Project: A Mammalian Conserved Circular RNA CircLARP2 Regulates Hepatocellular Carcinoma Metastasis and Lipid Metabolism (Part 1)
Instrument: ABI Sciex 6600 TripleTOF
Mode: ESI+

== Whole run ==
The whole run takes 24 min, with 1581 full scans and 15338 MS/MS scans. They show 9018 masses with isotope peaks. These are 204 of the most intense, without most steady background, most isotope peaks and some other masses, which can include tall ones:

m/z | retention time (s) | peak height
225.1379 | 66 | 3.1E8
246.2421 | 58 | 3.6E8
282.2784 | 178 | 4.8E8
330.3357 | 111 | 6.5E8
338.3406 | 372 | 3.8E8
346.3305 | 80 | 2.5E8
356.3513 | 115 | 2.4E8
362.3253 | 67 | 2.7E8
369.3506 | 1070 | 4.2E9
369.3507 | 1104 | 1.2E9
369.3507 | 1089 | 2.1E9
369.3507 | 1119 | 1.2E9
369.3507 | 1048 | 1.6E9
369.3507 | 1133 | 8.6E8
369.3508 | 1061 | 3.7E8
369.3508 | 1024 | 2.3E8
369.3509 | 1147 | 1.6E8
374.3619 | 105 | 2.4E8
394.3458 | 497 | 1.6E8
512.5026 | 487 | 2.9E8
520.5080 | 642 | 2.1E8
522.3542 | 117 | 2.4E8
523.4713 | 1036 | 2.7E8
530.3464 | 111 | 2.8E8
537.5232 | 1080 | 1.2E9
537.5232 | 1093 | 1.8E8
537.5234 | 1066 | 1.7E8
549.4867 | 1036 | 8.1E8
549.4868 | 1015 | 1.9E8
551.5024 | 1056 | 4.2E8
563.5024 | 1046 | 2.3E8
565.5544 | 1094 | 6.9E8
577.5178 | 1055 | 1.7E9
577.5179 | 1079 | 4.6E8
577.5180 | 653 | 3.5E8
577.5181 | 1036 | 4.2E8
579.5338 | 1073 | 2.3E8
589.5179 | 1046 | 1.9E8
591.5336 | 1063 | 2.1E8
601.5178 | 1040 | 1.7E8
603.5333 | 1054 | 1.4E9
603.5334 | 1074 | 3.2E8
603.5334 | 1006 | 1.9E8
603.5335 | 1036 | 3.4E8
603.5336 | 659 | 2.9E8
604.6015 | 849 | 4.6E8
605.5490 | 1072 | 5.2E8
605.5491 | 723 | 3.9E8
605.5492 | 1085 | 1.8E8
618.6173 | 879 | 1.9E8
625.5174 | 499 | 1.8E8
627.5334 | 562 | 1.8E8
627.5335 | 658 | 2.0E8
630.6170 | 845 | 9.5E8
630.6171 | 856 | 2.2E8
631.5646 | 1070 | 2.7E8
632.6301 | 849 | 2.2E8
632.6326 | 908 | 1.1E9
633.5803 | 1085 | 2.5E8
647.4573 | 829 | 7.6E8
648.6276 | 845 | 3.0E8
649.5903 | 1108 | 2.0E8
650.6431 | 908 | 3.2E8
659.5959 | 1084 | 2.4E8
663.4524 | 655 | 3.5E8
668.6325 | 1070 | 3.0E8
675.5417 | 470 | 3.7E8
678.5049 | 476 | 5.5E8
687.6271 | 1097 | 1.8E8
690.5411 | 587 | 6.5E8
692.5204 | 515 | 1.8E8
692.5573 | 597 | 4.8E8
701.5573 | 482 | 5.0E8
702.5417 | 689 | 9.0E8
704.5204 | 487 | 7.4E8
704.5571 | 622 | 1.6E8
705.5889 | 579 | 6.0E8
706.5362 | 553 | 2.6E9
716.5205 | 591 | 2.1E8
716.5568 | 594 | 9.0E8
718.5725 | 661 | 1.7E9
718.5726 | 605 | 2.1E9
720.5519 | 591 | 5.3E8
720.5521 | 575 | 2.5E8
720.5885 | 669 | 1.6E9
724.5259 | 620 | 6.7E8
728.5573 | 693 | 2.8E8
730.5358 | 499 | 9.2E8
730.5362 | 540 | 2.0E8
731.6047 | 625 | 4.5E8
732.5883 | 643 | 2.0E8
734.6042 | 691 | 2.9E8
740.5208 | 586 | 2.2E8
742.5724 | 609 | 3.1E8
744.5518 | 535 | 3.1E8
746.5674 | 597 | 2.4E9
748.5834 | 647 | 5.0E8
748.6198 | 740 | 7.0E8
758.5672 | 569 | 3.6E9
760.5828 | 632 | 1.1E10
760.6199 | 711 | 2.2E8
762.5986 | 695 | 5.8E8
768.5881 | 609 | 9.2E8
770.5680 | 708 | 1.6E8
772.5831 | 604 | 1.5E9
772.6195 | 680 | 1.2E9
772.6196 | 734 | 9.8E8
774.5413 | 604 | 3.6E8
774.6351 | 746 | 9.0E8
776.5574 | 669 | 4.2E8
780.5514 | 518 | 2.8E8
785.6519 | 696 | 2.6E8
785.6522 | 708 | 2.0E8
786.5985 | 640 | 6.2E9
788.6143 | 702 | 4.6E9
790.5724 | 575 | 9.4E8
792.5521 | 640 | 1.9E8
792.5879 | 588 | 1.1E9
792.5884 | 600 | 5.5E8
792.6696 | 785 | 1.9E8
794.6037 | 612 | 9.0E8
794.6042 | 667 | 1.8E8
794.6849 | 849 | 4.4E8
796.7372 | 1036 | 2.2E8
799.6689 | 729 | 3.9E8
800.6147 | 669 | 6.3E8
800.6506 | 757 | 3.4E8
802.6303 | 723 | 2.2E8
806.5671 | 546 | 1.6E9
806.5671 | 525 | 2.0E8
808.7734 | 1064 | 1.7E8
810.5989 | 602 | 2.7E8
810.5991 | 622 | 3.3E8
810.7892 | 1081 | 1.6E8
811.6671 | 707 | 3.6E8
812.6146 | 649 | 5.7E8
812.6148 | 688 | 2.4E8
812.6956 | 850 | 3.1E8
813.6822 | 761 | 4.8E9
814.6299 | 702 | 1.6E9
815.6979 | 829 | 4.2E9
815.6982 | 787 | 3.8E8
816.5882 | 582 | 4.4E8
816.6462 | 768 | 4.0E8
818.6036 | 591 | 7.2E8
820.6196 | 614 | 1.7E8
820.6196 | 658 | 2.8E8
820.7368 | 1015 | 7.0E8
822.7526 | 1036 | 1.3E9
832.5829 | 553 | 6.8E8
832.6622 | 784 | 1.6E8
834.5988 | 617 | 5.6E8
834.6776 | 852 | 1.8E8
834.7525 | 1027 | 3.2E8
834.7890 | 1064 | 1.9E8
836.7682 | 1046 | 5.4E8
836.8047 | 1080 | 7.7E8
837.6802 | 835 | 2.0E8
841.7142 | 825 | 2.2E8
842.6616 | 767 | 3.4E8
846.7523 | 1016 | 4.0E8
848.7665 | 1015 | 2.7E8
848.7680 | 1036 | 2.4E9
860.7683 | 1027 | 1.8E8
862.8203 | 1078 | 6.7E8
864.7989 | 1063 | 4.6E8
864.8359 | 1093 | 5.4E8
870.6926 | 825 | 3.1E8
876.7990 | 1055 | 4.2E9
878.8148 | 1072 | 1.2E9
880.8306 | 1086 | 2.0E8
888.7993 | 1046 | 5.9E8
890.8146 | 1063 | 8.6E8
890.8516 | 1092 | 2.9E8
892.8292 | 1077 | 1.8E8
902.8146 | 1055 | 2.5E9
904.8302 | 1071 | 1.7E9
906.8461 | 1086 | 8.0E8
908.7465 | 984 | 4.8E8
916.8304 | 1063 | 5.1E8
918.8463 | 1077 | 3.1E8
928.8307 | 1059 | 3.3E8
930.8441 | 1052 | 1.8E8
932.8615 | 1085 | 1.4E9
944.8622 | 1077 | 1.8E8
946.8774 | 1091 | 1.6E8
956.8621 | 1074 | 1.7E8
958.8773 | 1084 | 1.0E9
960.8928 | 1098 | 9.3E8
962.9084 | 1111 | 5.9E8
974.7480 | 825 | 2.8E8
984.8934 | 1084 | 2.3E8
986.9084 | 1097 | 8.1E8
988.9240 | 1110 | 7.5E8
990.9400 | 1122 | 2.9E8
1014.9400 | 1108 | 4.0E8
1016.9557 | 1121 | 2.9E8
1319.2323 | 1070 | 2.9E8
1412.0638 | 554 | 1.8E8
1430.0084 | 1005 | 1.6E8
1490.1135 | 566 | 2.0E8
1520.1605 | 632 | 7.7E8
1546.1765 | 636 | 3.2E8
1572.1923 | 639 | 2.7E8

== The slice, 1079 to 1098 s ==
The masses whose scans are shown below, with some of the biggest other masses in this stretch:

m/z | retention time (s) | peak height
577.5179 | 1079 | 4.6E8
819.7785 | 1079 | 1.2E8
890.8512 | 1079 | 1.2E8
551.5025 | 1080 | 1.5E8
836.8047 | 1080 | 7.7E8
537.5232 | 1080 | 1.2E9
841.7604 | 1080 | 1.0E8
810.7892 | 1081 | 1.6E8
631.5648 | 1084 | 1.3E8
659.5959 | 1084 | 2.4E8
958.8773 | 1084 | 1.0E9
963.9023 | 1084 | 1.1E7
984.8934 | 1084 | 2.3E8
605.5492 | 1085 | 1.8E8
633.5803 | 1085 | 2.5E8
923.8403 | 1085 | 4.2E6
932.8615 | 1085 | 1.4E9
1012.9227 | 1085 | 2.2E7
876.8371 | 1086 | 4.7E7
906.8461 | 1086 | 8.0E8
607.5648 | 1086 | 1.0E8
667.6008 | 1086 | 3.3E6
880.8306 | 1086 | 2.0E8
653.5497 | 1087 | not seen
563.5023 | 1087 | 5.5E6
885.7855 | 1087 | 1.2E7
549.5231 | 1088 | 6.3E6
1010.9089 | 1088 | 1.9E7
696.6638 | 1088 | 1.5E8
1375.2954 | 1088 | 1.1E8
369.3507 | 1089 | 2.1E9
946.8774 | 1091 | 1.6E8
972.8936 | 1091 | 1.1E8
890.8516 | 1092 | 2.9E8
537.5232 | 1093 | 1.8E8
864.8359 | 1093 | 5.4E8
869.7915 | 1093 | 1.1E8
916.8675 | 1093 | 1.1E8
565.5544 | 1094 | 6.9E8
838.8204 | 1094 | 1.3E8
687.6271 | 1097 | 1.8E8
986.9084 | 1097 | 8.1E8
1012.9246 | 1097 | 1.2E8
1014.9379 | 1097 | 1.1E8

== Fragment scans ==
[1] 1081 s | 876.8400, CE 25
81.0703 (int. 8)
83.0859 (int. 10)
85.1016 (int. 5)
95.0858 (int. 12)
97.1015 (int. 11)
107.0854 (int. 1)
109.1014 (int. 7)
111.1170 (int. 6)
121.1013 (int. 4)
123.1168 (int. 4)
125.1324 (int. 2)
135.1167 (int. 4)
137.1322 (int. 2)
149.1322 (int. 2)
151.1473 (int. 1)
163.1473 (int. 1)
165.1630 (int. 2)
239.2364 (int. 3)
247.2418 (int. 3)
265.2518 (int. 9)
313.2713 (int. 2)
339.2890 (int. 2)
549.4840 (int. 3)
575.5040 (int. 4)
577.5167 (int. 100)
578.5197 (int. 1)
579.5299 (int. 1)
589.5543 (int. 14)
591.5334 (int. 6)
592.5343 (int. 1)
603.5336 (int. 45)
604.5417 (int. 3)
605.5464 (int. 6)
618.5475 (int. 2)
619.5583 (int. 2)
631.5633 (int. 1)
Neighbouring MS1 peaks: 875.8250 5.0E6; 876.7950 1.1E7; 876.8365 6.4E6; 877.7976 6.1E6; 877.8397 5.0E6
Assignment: By mass alone: 111.1170 C8H15+, 109.1014 C8H13+, 97.1015 C7H13+, 95.0858 C7H11+, 83.0859 C6H11+, 81.0703 C6H9+. The spectrum may be mixed.

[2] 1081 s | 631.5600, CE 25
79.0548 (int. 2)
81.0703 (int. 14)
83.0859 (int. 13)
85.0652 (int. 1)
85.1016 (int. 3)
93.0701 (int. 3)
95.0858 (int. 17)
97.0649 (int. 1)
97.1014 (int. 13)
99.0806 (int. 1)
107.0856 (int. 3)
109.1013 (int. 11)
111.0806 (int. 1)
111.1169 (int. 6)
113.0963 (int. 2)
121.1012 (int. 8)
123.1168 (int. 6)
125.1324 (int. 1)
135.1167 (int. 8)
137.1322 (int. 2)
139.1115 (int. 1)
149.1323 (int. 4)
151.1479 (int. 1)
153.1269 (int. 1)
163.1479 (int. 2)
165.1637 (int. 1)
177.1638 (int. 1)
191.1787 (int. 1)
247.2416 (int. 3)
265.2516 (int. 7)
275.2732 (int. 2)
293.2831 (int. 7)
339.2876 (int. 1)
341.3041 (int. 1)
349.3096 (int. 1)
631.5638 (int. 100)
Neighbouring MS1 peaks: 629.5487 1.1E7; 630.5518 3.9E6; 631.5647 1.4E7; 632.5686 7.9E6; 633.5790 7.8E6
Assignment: Formula candidates: C36H75N2O6+, score 0.27. By mass alone: 165.1637 C12H21+, 163.1479 C12H19+, 151.1479 C11H19+, 149.1323 C11H17+, 137.1322 C10H17+, 135.1167 C10H15+, 125.1324 C9H17+, 123.1168 C9H15+, 121.1012 C9H13+, 113.0963 C7H13O+, 111.1169 C8H15+, 109.1013 C8H13+, 107.0856 C8H11+, 99.0806 C6H11O+, 97.1014 C7H13+, 95.0858 C7H11+, 93.0701 C7H9+, 85.1016 C6H13+, 85.0652 C5H9O+, 83.0859 C6H11+, 81.0703 C6H9+, 79.0548 C6H7+.

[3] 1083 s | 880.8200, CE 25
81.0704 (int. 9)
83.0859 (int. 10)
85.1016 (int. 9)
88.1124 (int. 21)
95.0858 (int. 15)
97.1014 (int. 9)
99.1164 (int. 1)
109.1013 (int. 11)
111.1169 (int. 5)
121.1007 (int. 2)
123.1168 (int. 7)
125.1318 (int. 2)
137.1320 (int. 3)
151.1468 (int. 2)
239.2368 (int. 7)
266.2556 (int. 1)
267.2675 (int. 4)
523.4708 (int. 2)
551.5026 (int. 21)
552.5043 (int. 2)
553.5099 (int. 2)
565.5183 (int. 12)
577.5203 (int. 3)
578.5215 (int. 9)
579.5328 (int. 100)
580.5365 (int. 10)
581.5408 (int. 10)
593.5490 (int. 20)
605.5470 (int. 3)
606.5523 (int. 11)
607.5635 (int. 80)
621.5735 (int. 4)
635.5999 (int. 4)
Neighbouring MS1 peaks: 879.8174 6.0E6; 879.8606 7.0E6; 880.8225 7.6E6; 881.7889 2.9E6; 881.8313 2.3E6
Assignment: By mass alone: 123.1168 C9H15+, 111.1169 C8H15+, 109.1013 C8H13+, 97.1014 C7H13+, 95.0858 C7H11+, 88.1124 C5H14N+, 85.1016 C6H13+, 83.0859 C6H11+, 81.0704 C6H9+.

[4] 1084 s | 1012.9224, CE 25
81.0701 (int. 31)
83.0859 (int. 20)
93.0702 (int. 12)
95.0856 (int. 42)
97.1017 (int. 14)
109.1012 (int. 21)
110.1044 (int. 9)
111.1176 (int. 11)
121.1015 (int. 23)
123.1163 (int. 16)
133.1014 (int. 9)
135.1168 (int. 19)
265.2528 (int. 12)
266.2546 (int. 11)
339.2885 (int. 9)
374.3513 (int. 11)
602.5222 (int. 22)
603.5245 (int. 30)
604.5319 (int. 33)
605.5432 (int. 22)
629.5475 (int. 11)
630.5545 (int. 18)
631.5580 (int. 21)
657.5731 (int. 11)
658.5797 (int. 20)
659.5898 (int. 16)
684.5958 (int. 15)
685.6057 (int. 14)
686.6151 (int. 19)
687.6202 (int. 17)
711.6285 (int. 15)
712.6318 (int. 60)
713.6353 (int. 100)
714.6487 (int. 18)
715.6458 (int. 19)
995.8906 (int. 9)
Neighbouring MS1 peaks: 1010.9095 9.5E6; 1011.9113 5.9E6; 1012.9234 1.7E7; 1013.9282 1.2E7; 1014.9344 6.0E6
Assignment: Ion formula C65H122NO6+; adduct and structure open.

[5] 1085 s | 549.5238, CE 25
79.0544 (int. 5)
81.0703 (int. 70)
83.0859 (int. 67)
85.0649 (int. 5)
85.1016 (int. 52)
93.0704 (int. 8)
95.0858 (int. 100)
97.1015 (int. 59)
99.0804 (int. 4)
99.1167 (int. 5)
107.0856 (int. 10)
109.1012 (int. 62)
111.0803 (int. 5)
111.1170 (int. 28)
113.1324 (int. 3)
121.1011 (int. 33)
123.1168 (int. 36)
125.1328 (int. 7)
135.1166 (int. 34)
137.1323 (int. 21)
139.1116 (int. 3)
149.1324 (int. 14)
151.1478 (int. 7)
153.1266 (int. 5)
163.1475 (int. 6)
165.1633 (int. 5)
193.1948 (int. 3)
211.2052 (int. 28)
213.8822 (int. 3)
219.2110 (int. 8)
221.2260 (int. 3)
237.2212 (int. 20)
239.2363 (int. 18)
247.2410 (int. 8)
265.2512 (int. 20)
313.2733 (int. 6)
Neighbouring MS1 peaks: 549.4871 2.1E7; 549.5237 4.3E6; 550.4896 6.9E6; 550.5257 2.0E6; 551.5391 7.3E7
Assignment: Formula candidates: C36H69O3+, score 0.86. Assuming C36H69O3+: fragments: 313.2733 C19H37O3+, 239.2363 C16H31O+, 237.2212 C16H29O+, 219.2110 C16H27+, 211.2052 C14H27O+, 165.1633 C12H21+, 163.1475 C12H19+, 153.1266 C10H17O+, 151.1478 C11H19+, 149.1324 C11H17+, 137.1323 C10H17+, 135.1166 C10H15+, 125.1328 C9H17+, 123.1168 C9H15+, 121.1011 C9H13+, 111.1170 C8H15+, 111.0803 C7H11O+, 109.1012 C8H13+, 107.0856 C8H11+, 99.1167 C7H15+, 97.1015 C7H13+, 95.0858 C7H11+, 93.0704 C7H9+, 85.1016 C6H13+, 85.0649 C5H9O+, 83.0859 C6H11+, 81.0703 C6H9+, 79.0544 C6H7+. The spectrum may be mixed.

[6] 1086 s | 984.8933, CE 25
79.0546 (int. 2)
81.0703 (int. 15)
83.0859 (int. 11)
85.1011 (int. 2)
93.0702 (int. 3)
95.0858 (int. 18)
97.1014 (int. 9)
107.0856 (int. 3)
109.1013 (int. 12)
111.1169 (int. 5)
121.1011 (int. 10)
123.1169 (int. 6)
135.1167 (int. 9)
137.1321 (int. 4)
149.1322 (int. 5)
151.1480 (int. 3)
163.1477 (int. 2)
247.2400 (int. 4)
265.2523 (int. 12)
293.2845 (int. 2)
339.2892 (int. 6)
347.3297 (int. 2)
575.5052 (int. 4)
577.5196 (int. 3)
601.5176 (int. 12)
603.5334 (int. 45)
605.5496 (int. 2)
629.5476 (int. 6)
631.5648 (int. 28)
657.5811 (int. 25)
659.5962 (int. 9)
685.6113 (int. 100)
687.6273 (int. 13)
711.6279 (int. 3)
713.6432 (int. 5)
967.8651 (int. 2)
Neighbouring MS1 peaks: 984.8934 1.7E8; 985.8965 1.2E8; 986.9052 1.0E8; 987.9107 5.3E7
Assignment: triacylglycerol; TG 60:4; C63H114O6; [M+NH4]+.
Assigned peaks: 81.0703 = C6H9+; 83.0859 = C6H11+; 95.0858 = C7H11+; 97.1014 = C7H13+; 109.1013 = C8H13+; 111.1169 = C8H15+; 121.1011 = C9H13+; 123.1169 = C9H15+; 135.1167 = C10H15+; 149.1322 = C11H17+; 265.2523 = C18H33O+; 339.2892 = C21H39O3+; 601.5176 = C39H69O4+; 603.5334 = C39H71O4+; 631.5648 = C41H75O4+; 657.5811 = C43H77O4+; 659.5962 = C43H79O4+; 685.6113 = C45H81O4+; 687.6273 = C45H83O4+; 713.6432 = C47H85O4+

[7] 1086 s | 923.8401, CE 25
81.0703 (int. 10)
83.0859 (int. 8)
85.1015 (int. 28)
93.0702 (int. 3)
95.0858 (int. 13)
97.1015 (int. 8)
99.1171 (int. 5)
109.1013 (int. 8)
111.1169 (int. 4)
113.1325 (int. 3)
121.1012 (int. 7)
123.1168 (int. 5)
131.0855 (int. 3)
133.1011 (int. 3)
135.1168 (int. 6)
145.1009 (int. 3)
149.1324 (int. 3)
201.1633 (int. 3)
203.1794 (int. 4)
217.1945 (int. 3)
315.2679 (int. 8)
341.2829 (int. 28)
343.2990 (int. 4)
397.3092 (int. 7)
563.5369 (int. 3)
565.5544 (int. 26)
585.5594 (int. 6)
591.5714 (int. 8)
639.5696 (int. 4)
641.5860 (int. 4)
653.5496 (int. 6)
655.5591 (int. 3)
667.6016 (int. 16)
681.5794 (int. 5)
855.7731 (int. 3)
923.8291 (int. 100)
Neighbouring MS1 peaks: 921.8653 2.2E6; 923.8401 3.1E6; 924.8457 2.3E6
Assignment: Ion formula probably C61H111O5+. Another ion of the same compound would help confirm this. (p = 0.75).
Assigned peaks: 81.0703 = C6H9+; 83.0859 = C6H11+; 85.1015 = C6H13+; 93.0702 = C7H9+; 95.0858 = C7H11+; 97.1015 = C7H13+; 99.1171 = C7H15+; 109.1013 = C8H13+; 111.1169 = C8H15+; 113.1325 = C8H17+; 121.1012 = C9H13+; 123.1168 = C9H15+; 131.0855 = C10H11+; 133.1011 = C10H13+; 135.1168 = C10H15+; 145.1009 = C11H13+; 149.1324 = C11H17+; 201.1633 = C15H21+; 203.1794 = C15H23+; 217.1945 = C16H25+; 315.2679 = C22H35O+; 343.2990 = C24H39O+; 397.3092 = C27H41O2+; 565.5544 = C37H73O3+; 585.5594 = C40H73O2+; 591.5714 = C39H75O3+; 639.5696 = C43H75O3+; 641.5860 = C43H77O3+; 653.5496 = C43H73O4+; 667.6016 = C45H79O3+

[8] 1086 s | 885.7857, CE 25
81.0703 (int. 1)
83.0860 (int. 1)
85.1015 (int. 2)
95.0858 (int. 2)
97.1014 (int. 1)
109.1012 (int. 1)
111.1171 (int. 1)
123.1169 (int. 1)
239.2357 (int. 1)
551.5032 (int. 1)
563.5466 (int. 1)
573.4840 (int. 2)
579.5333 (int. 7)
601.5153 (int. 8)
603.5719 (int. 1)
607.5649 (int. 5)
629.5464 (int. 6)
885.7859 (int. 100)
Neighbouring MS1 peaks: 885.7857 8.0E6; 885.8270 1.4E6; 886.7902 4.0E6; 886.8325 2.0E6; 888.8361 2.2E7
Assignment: Likely formula C55H106O6 ([M+Na]+, ion C55H106NaO6+). (p = 0.94). Class: Glycerolipids.
Assigned peaks: 81.0703 = C6H9+; 83.0860 = C6H11+; 85.1015 = C6H13+; 95.0858 = C7H11+; 97.1014 = C7H13+; 109.1012 = C8H13+; 111.1171 = C8H15+; 123.1169 = C9H15+; 573.4840 = C35H66NaO4+; 579.5333 = C35H72NaO4+; 601.5153 = C37H70NaO4+; 603.5719 = C40H75O3+; 629.5464 = C39H74NaO4+; 885.7859 = C55H106NaO6+ (precursor)

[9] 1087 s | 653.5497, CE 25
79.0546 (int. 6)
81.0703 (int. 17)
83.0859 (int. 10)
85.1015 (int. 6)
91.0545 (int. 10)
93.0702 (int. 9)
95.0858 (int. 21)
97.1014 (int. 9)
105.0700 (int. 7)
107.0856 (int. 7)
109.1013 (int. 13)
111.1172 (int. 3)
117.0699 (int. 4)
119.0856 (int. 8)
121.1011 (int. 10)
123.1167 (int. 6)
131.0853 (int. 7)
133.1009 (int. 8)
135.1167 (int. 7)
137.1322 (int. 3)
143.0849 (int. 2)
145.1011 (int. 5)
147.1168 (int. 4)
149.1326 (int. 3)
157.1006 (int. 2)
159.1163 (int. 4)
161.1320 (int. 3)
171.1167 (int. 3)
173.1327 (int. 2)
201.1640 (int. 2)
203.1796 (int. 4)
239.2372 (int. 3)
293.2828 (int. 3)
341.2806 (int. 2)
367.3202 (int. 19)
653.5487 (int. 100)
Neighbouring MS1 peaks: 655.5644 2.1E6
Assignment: Ion formula probably C43H73O4+. (p = 0.88).
Assigned peaks: 79.0546 = C6H7+; 81.0703 = C6H9+; 83.0859 = C6H11+; 85.1015 = C6H13+; 91.0545 = C7H7+; 93.0702 = C7H9+; 95.0858 = C7H11+; 97.1014 = C7H13+; 105.0700 = C8H9+; 107.0856 = C8H11+; 109.1013 = C8H13+; 111.1172 = C8H15+; 117.0699 = C9H9+; 119.0856 = C9H11+; 121.1011 = C9H13+; 123.1167 = C9H15+; 131.0853 = C10H11+; 133.1009 = C10H13+; 135.1167 = C10H15+; 137.1322 = C10H17+; 143.0849 = C11H11+; 145.1011 = C11H13+; 147.1168 = C11H15+; 149.1326 = C11H17+; 157.1006 = C12H13+; 159.1163 = C12H15+; 161.1320 = C12H17+; 171.1167 = C13H15+; 173.1327 = C13H17+; 201.1640 = C15H21+; 203.1796 = C15H23+; 239.2372 = C16H31O+; 367.3202 = C23H43O3+; 653.5487 = C43H73O4+ (precursor)

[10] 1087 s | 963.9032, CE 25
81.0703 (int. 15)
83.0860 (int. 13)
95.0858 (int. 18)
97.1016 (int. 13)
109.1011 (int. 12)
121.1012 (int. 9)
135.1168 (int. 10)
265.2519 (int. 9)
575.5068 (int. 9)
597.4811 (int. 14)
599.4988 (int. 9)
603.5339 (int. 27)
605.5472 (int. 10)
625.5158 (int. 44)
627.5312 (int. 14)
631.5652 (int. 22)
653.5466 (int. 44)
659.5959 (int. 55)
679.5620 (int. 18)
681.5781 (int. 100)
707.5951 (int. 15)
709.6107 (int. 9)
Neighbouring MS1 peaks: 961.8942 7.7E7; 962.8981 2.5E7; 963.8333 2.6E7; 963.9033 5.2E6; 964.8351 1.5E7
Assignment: Ion formula C60H119N2O6+; adduct and structure open. Another ion of the same compound would help confirm this. (p = 0.96).
Assigned peaks: 81.0703 = C6H9+; 83.0860 = C6H11+; 95.0858 = C7H11+; 97.1016 = C7H13+; 109.1011 = C8H13+; 121.1012 = C9H13+; 135.1168 = C10H15+; 265.2519 = C18H33O+; 599.4988 = C34H67N2O6+; 605.5472 = C34H73N2O6+; 625.5158 = C36H69N2O6+; 627.5312 = C36H71N2O6+; 653.5466 = C38H73N2O6+; 659.5959 = C38H79N2O6+; 681.5781 = C40H77N2O6+; 709.6107 = C42H81N2O6+

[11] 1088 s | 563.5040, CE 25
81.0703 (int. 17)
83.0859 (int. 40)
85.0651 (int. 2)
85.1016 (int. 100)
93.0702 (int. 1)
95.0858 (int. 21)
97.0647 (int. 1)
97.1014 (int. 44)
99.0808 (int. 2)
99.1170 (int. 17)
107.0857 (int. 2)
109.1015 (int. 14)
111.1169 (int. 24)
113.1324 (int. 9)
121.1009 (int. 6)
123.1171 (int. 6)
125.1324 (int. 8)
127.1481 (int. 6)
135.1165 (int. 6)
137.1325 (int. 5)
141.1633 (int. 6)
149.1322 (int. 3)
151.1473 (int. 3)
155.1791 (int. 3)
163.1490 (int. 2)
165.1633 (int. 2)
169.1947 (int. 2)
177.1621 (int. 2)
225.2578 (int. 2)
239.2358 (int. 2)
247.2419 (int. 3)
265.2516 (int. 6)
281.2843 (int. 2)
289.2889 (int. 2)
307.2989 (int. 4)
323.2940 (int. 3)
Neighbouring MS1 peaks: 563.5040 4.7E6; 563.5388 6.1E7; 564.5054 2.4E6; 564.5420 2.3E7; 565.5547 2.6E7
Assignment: Likely formula C36H68O5 ([M+H-H2O]+, ion C36H67O4+). (p = 0.89) Class: Glycerolipids. The spectrum may be mixed.
Assigned peaks: 81.0703 = C6H9+; 83.0859 = C6H11+; 85.1016 = C6H13+; 95.0858 = C7H11+; 97.1014 = C7H13+; 99.1170 = C7H15+; 109.1015 = C8H13+; 111.1169 = C8H15+; 113.1324 = C8H17+; 121.1009 = C9H13+; 123.1171 = C9H15+; 125.1324 = C9H17+; 127.1481 = C9H19+; 135.1165 = C10H15+; 137.1325 = C10H17+; 141.1633 = C10H21+; 307.2989 = C21H39O+

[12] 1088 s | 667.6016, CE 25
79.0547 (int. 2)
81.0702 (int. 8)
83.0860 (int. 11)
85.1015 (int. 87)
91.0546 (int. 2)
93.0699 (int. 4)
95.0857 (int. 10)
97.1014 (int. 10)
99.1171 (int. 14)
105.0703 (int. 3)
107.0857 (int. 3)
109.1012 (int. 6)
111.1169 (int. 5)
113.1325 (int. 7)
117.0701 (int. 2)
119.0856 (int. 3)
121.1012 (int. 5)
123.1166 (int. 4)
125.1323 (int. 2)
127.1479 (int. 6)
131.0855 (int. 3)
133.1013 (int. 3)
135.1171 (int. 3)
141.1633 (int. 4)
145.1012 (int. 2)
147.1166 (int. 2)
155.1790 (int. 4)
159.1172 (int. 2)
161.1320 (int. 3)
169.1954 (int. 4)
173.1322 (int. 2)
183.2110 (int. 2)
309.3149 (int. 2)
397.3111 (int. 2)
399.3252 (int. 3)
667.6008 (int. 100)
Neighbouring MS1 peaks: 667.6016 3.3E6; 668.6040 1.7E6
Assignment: Appears at about the same time as scan 7, which has this ion among its fragments, so it may be a piece broken off in the ion source. Without that clue: The ion is best explained as C45H79O3+.
Assigned peaks: 81.0702 = C6H9+; 83.0860 = C6H11+; 85.1015 = C6H13+; 93.0699 = C7H9+; 95.0857 = C7H11+; 97.1014 = C7H13+; 99.1171 = C7H15+; 109.1012 = C8H13+; 111.1169 = C8H15+; 113.1325 = C8H17+; 121.1012 = C9H13+; 123.1166 = C9H15+; 127.1479 = C9H19+; 141.1633 = C10H21+; 155.1790 = C11H23+; 169.1954 = C12H25+; 667.6008 = C45H79O3+ (precursor)

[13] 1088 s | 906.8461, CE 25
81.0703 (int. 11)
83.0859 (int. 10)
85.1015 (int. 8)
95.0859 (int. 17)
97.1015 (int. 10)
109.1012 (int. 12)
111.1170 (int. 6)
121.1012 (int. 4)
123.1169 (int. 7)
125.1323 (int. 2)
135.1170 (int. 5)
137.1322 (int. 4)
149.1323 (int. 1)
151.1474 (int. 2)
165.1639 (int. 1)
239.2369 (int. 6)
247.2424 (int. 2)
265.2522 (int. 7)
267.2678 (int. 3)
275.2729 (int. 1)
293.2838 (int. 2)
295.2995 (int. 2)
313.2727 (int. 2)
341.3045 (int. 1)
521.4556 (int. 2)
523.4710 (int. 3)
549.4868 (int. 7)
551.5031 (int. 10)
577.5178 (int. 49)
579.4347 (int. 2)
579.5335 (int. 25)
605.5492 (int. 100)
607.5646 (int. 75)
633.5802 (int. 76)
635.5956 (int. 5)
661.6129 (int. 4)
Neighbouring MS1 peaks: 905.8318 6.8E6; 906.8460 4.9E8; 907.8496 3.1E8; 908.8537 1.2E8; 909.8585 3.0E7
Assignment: [M+NH4]+ of TG 54:1, C57H108O6 (rule-based lipid annotation). Sum composition; the individual chains are not resolved.
Assigned peaks: 81.0703 = C6H9+; 83.0859 = C6H11+; 85.1015 = C6H13+; 95.0859 = C7H11+; 97.1015 = C7H13+; 109.1012 = C8H13+; 111.1170 = C8H15+; 123.1169 = C9H15+; 135.1170 = C10H15+; 239.2369 = C16H31O+; 265.2522 = C18H33O+; 549.4868 = C35H65O4+; 551.5031 = C35H67O4+; 577.5178 = C37H69O4+; 579.5335 = C37H71O4+; 605.5492 = C39H73O4+; 607.5646 = C39H75O4+; 633.5802 = C41H77O4+; 661.6129 = C43H81O4+

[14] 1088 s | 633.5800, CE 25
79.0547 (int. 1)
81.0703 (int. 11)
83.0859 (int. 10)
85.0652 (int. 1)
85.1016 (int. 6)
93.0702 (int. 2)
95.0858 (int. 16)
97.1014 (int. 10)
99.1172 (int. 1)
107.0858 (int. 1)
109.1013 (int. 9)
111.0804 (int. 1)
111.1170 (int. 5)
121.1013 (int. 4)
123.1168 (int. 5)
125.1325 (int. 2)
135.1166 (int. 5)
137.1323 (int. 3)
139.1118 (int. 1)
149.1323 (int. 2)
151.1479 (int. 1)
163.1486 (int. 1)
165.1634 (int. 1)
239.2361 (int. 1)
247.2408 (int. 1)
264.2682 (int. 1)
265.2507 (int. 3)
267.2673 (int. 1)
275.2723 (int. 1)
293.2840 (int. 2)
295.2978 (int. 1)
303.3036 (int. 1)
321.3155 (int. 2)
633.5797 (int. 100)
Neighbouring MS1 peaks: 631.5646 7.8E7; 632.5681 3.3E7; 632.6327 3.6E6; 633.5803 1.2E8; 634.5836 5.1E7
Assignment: Comes out with scan 13, whose fragments include this mass, so it may be a piece broken off in the ion source. From this scan alone: Ion formula C41H77O4+; adduct and structure open. (p = 0.94). Class: Glycerolipids.
Assigned peaks: 79.0547 = C6H7+; 81.0703 = C6H9+; 83.0859 = C6H11+; 85.0652 = C5H9O+; 85.1016 = C6H13+; 93.0702 = C7H9+; 95.0858 = C7H11+; 97.1014 = C7H13+; 99.1172 = C7H15+; 107.0858 = C8H11+; 109.1013 = C8H13+; 111.1170 = C8H15+; 121.1013 = C9H13+; 123.1168 = C9H15+; 125.1325 = C9H17+; 135.1166 = C10H15+; 137.1323 = C10H17+; 149.1323 = C11H17+; 151.1479 = C11H19+; 163.1486 = C12H19+; 165.1634 = C12H21+; 293.2840 = C20H37O+; 321.3155 = C22H41O+; 633.5797 = C41H77O4+ (precursor)

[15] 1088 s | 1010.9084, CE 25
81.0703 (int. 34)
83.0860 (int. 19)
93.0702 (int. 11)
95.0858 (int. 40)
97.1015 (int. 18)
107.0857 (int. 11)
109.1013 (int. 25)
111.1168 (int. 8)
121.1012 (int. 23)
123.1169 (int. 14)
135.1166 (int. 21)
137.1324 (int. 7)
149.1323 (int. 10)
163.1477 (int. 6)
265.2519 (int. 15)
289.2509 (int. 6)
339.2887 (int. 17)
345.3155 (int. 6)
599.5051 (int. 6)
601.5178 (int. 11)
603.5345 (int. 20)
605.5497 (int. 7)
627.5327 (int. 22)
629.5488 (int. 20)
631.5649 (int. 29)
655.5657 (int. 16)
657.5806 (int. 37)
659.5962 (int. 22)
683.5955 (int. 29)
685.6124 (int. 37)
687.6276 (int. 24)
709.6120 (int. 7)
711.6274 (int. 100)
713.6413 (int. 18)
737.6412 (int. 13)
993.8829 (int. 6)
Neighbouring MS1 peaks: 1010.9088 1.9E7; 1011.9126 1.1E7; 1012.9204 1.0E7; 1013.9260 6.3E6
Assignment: Level 3: TG 62:5 | C65H116O6 | [M+NH4]+.
Assigned peaks: 81.0703 = C6H9+; 83.0860 = C6H11+; 93.0702 = C7H9+; 95.0858 = C7H11+; 97.1015 = C7H13+; 107.0857 = C8H11+; 109.1013 = C8H13+; 111.1168 = C8H15+; 121.1012 = C9H13+; 123.1169 = C9H15+; 135.1166 = C10H15+; 137.1324 = C10H17+; 149.1323 = C11H17+; 163.1477 = C12H19+; 265.2519 = C18H33O+; 339.2887 = C21H39O3+; 345.3155 = C24H41O+; 599.5051 = C39H67O4+; 601.5178 = C39H69O4+; 603.5345 = C39H71O4+; 605.5497 = C39H73O4+; 629.5488 = C41H73O4+; 631.5649 = C41H75O4+; 655.5657 = C43H75O4+; 657.5806 = C43H77O4+; 659.5962 = C43H79O4+; 685.6124 = C45H81O4+; 687.6276 = C45H83O4+; 709.6120 = C47H81O4+; 711.6274 = C47H83O4+; 993.8829 = C65H117O6+ (loss of NH3)

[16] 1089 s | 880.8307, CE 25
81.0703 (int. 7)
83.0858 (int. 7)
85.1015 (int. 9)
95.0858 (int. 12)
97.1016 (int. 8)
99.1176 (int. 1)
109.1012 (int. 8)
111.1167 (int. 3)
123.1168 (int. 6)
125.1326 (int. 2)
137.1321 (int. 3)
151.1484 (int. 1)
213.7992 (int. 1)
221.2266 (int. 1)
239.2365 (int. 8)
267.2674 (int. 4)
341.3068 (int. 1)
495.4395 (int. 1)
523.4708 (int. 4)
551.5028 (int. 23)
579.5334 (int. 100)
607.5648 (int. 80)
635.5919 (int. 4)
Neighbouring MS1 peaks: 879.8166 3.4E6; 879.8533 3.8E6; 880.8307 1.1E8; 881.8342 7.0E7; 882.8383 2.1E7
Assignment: Elutes with scan 8, and together they fit one molecule, C55H106O6, as [M+Na]+ there and [M+NH4]+ here. [M+NH4]+ of TG 52:0, C55H106O6 (rule-based lipid annotation). Only the total of carbons and double bonds is known.
Assigned peaks: 81.0703 = C6H9+; 83.0858 = C6H11+; 85.1015 = C6H13+; 95.0858 = C7H11+; 97.1016 = C7H13+; 109.1012 = C8H13+; 123.1168 = C9H15+; 239.2365 = C16H31O+; 551.5028 = C35H67O4+; 579.5334 = C37H71O4+; 607.5648 = C39H75O4+

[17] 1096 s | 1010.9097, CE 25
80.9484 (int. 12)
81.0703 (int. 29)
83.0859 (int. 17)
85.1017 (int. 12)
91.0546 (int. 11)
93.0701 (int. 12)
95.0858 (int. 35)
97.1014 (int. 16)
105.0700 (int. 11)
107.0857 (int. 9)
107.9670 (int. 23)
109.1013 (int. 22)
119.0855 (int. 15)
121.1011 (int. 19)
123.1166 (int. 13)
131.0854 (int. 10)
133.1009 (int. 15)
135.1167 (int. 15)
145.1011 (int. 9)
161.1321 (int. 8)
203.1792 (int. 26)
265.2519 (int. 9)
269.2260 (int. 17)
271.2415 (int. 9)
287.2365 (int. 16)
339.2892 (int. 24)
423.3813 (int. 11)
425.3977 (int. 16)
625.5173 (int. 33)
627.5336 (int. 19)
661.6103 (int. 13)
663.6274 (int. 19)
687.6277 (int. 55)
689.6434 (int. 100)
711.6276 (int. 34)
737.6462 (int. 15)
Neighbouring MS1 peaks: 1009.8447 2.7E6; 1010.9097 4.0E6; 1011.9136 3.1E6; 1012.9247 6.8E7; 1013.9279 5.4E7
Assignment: [M+NH4]+ of TG 62:5, C65H116O6 (rule-based lipid annotation). Only the total of carbons and double bonds is known.
Assigned peaks: 81.0703 = C6H9+; 83.0859 = C6H11+; 85.1017 = C6H13+; 91.0546 = C7H7+; 93.0701 = C7H9+; 95.0858 = C7H11+; 97.1014 = C7H13+; 105.0700 = C8H9+; 107.0857 = C8H11+; 109.1013 = C8H13+; 119.0855 = C9H11+; 121.1011 = C9H13+; 123.1166 = C9H15+; 131.0854 = C10H11+; 133.1009 = C10H13+; 135.1167 = C10H15+; 145.1011 = C11H13+; 161.1321 = C12H17+; 203.1792 = C15H23+; 265.2519 = C18H33O+; 269.2260 = C20H29+; 271.2415 = C20H31+; 287.2365 = C20H31O+; 339.2892 = C21H39O3+; 627.5336 = C41H71O4+; 663.6274 = C43H83O4+; 687.6277 = C45H83O4+; 689.6434 = C45H85O4+; 711.6276 = C47H83O4+; 737.6462 = C49H85O4+

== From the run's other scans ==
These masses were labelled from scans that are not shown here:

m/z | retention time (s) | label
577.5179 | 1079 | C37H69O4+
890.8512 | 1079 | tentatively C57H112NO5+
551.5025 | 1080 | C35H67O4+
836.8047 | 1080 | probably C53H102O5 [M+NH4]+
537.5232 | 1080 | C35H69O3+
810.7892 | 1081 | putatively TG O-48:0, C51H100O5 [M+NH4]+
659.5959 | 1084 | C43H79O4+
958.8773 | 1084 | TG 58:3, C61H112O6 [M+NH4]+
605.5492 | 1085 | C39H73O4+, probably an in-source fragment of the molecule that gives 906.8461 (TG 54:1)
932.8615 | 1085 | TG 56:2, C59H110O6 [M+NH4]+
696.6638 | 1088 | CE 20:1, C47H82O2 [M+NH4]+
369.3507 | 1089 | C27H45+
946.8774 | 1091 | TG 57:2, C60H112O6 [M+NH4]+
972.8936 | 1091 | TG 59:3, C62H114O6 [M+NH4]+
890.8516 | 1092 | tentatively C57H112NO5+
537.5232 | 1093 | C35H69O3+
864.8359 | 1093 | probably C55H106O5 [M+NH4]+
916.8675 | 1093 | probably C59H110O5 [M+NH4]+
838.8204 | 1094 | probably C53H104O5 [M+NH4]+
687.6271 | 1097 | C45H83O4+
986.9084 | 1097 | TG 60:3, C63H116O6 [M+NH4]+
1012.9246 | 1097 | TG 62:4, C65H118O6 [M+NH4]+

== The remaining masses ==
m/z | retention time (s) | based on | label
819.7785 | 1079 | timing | probably [M+H]+ of the molecule that gives 836.8047 (C53H102O5)
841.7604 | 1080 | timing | probably [M+Na]+ of the molecule that gives 836.8047 (C53H102O5)
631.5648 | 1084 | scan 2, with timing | probably an in-source fragment of the molecule that gives 984.8934 (TG 60:4)
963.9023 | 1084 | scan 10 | probably C60H119N2O6+
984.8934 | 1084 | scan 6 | TG 60:4, C63H114O6 [M+NH4]+
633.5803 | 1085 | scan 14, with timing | C41H77O4+, probably an in-source fragment of the molecule that gives 906.8461 (TG 54:1)
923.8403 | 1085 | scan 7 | tentatively C61H111O5+
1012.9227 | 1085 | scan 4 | probably C65H122NO6+
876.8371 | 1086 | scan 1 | unassigned
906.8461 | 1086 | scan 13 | TG 54:1, C57H108O6 [M+NH4]+
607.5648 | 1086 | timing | probably an in-source fragment of the molecule that gives 906.8461 (TG 54:1)
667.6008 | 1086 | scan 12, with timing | C45H79O3+, probably an in-source fragment of the molecule that gives 923.8403 (tentatively C61H111O5+)
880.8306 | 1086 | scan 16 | TG 52:0, C55H106O6 [M+NH4]+
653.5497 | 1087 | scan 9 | tentatively C43H73O4+ (not in the survey scan, so doubtful)
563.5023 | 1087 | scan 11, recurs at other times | probably C36H68O5 [M+H-H2O]+ (the spectrum may be mixed) (perhaps background, or a peak's tail)
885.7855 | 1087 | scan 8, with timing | probably [M+Na]+ of the molecule that gives 880.8306 (TG 52:0)
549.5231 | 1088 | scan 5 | unassigned
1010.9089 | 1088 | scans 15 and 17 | TG 62:5, C65H116O6 [M+NH4]+
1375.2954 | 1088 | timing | probably [2M+NH4]+ of the molecule that gives 696.6638 (CE 20:1)
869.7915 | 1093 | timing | probably [M+Na]+ of the molecule that gives 864.8359 (C55H106O5)
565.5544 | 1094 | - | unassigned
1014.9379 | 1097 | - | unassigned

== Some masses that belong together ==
- At 1080 s, 3 masses probably come from one molecule, C53H102O5: 836.8047 [M+NH4]+, 819.7785 [M+H]+ and 841.7604 [M+Na]+.
- At 1084 s, 2 masses probably come from one molecule, TG 60:4 (C63H114O6): 984.8934 [M+NH4]+ and 631.5648 fragment.
- At 1086 s, 4 masses probably come from one molecule, TG 54:1 (C57H108O6): 906.8461 [M+NH4]+, 605.5492 fragment, 607.5648 fragment and 633.5803 fragment.
- At 1086 s, 2 masses probably come from one molecule, TG 52:0 (C55H106O6): 880.8306 [M+NH4]+ and 885.7855 [M+Na]+.
- At 1088 s, 2 masses probably come from one molecule, CE 20:1 (C47H82O2): 696.6638 [M+NH4]+ and 1375.2954 [2M+NH4]+.
- At 1093 s, 2 masses probably come from one molecule, C55H106O5: 864.8359 [M+NH4]+ and 869.7915 [M+Na]+.